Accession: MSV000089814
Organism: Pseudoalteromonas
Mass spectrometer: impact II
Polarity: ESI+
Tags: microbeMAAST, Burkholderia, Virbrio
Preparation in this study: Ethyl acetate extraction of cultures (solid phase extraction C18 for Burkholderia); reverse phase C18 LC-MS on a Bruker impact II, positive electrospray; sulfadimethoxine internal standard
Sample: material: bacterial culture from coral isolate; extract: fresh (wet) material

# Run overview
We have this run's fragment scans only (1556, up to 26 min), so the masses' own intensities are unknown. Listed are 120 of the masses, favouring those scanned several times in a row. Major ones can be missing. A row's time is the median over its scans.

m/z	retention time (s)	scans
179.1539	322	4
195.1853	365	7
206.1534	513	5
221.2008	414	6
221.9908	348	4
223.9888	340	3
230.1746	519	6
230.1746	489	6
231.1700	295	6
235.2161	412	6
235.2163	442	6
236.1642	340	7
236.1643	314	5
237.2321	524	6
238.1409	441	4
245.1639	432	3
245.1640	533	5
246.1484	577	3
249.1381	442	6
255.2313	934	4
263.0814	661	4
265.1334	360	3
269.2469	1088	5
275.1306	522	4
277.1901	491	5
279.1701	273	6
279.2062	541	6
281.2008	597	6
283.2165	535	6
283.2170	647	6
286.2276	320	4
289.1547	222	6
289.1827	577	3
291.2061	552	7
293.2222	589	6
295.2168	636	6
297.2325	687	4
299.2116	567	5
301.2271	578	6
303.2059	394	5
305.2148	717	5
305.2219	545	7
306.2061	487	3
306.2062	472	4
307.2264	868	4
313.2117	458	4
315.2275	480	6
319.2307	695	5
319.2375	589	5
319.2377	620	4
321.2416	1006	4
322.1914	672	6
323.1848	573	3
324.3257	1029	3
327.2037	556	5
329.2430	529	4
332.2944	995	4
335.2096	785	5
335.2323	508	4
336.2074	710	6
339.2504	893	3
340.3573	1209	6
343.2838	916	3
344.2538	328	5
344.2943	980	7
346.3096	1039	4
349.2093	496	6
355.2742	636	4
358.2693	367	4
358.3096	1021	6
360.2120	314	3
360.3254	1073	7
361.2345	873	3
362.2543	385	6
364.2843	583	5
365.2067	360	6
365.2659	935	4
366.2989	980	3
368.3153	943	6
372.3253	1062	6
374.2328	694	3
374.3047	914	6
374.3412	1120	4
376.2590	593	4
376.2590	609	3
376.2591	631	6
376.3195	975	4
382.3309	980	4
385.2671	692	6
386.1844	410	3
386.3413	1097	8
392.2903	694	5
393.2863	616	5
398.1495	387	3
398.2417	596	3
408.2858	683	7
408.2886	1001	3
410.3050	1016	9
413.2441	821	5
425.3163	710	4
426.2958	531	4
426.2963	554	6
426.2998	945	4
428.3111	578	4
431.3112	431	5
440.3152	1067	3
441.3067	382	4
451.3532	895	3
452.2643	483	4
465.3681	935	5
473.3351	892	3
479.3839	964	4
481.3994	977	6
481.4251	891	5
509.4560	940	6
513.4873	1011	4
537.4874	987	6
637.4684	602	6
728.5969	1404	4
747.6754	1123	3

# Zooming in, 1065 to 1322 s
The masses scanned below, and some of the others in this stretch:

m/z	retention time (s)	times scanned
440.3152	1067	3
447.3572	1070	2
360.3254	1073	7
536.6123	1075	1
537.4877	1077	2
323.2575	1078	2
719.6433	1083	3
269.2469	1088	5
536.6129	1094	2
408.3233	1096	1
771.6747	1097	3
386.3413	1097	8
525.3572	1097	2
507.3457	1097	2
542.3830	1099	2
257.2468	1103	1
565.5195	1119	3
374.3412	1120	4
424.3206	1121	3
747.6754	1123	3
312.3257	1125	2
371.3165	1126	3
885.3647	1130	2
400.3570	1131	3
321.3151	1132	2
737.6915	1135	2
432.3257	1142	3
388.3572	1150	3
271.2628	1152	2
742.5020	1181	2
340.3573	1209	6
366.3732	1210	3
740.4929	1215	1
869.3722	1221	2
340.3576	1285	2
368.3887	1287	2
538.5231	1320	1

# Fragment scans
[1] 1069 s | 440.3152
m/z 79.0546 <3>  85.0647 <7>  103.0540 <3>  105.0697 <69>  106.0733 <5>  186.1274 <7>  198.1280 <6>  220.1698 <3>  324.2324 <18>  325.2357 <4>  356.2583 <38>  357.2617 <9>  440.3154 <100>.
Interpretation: Fragments: 356.2583 C23H34NO2+, 324.2324 C22H30NO+, 198.1280 C14H16N+, 186.1274 C13H16N+, 105.0697 C8H9+, 85.0647 C5H9O+. The ion is C28H42NO3+.

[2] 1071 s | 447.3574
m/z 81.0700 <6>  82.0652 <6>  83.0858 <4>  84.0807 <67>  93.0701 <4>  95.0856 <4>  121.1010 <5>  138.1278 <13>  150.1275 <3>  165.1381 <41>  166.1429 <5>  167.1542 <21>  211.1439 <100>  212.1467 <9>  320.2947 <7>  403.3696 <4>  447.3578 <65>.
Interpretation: Assigned product ions: 211.1439 C11H19N2O2+, 167.1542 C10H19N2+, 165.1381 C10H17N2+, 84.0807 C5H10N+. Best ion formula, uncertain: C27H47N2O3+.

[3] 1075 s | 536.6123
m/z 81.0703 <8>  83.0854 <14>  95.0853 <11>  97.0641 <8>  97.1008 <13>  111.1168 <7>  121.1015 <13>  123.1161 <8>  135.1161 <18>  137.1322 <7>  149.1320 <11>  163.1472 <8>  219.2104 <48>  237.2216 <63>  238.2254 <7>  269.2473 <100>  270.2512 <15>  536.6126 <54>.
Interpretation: Low-mass fragments fit 149.1320 C11H17+, 135.1161 C10H15+, 121.1015 C9H13+, 97.1008 C7H13+, 83.0854 C6H11+.

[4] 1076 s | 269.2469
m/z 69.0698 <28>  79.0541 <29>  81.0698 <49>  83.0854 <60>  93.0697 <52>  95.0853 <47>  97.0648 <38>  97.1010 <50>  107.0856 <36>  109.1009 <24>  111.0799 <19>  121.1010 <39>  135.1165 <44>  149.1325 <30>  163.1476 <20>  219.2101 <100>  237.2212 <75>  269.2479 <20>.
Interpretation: Assigned ions: 237.2212 C16H29O+, 219.2101 C16H27+. The ion is C17H33O2+. Class: Fatty Acyls. May be an in-source fragment.

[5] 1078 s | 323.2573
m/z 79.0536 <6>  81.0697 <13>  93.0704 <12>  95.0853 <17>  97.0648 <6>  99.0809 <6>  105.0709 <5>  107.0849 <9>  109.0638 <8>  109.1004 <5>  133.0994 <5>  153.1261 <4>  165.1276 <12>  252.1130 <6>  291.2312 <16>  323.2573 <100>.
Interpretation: Peaks explained: 291.2312 C19H31O2+, 95.0853 C7H11+. Likely formula C20H34O3 ([M+H]+, ion C20H35O3+).

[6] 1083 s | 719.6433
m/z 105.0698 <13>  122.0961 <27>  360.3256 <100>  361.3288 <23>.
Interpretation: Likely formula C24H41NO ([2M+H]+, ion C48H83N2O2+). Class: Fatty Acyls. Another ion of the same compound would help confirm this.

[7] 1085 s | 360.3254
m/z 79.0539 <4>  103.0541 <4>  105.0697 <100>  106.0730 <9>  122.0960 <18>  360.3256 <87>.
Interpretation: Peaks explained: 122.0960 C8H12N+, 105.0697 C8H9+. Neutral formula C24H41NO ([M+H]+); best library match C16 0 N-Acyl 2-phenylethylamine, SMILES c1(CCNC(=O)CCCCCCCCCCCCCCC)ccccc1. Chain, branch and double-bond positions are not determined. (Lipids and lipid-like molecules > Fatty Acyls)

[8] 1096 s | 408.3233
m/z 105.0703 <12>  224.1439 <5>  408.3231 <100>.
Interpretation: Likely formula C26H43NO ([M+Na]+, ion C26H43NNaO+). Another ion of the same compound would help confirm this.

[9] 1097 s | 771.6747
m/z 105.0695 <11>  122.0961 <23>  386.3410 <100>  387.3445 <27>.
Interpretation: Comes out with scan 8, and together they fit one molecule, C26H43NO, as [M+Na]+ there and [2M+H]+ here. So this ion is probably C52H87N2O2+.

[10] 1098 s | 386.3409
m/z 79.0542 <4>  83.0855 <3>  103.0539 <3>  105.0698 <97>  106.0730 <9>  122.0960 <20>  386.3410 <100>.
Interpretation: Comes out with scan 8, and the two masses fit one molecule, C26H43NO, as [M+Na]+ there and [M+H]+ here. So this ion is probably C26H44NO+.

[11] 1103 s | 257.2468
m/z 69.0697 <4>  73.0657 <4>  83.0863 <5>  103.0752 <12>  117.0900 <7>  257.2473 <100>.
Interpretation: Likely formula C16H32O2 ([M+H]+, ion C16H33O2+).
Candidates for C16H32O2 [M+H]+, with the chance of each: Methyl pentadecanoate, CCCCCCCCCCCCCCC(=O)OC: 0.41; Palmitic acid, CCCCCCCCCCCCCCCC(=O)O: 0.04; Ethyl myristate, CCCCCCCCCCCCCC(=O)OCC: 0.04; not listed: 0.51

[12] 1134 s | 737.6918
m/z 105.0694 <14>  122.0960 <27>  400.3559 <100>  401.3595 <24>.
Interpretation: Low-mass fragments fit 122.0960 C8H12N+, 105.0694 C8H9+. Ranked ion formulas (unconfirmed): C49H89N2O2+ 0.56.

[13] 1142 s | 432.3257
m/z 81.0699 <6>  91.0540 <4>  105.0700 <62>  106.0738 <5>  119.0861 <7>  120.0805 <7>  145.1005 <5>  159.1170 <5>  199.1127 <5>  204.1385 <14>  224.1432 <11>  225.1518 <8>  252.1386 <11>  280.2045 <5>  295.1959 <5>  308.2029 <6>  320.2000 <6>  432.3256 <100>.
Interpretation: Fragments: 252.1386 C17H18NO+, 204.1385 C13H18NO+, 105.0700 C8H9+. Best ion formula, uncertain: C30H42NO+.

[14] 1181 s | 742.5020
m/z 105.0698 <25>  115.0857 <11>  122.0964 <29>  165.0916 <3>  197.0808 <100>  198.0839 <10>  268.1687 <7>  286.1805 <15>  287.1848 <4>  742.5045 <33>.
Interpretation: Low-mass fragments fit 122.0964 C8H12N+, 105.0698 C8H9+.

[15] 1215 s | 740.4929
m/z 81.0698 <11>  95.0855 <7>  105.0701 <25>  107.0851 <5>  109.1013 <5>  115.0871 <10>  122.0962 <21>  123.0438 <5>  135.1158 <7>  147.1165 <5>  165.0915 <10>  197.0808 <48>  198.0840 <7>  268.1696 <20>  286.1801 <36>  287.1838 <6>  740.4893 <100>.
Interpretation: Low-mass fragments fit 165.0915 C10H13O2+, 122.0962 C8H12N+, 115.0871 C5H11N2O+, 105.0701 C8H9+, 81.0698 C6H9+.

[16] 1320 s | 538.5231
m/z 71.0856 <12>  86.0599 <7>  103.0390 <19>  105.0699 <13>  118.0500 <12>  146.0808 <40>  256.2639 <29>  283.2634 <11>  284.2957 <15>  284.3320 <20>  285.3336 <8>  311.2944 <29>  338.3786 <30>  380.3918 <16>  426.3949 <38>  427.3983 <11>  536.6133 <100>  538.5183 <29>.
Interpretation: Low-mass fragments fit 146.0808 C6H12NO3+, 118.0500 C4H8NO3+, 105.0699 C8H9+, 103.0390 C4H7O3+, 71.0856 C5H11+.

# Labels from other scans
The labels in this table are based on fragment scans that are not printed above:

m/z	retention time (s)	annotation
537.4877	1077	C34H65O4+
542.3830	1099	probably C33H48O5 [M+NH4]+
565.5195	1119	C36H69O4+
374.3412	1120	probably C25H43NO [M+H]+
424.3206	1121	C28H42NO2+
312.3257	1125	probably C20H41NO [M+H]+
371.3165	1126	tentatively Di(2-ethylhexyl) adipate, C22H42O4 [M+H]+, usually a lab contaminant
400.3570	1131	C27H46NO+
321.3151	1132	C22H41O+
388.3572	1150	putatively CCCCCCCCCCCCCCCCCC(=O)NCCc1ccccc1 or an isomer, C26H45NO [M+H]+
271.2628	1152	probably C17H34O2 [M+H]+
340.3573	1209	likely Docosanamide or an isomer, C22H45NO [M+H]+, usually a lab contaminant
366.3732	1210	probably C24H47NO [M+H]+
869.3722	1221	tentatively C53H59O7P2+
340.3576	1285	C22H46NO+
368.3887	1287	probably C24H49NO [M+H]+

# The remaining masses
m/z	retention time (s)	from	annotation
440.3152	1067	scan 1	C28H42NO3+
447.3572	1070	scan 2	tentatively C27H47N2O3+
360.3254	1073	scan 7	putatively C16 0 N-Acyl 2-phenylethylamine or an isomer, C24H41NO [M+H]+
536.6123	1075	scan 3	unassigned
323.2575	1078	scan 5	probably C20H34O3 [M+H]+
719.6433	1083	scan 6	probably C24H41NO [2M+H]+
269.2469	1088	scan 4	C17H33O2+
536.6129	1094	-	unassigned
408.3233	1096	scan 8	probably C26H43NO [M+Na]+
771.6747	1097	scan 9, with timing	probably [2M+H]+ of the molecule that gives 408.3233 (C26H43NO)
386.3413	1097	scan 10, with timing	probably [M+H]+ of the molecule that gives 408.3233 (C26H43NO)
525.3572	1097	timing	probably [M+H]+ of the molecule that gives 542.3830 (C33H48O5)
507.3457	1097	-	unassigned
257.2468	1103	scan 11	probably C16H32O2 [M+H]+
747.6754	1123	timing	probably [2M+H]+ of the molecule that gives 374.3412 (C25H43NO)
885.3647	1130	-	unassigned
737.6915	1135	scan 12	unassigned
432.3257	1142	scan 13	tentatively C30H42NO+
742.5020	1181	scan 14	unassigned
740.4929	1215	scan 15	unassigned
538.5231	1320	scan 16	unassigned

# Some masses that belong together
- At 1096 s, 3 masses probably come from one molecule, C26H43NO: 408.3233 [M+Na]+, 386.3413 [M+H]+ and 771.6747 [2M+H]+.
- At 1099 s, 2 masses probably come from one molecule, C33H48O5: 542.3830 [M+NH4]+ and 525.3572 [M+H]+.
- At 1120 s, 2 masses probably come from one molecule, C25H43NO: 374.3412 [M+H]+ and 747.6754 [2M+H]+.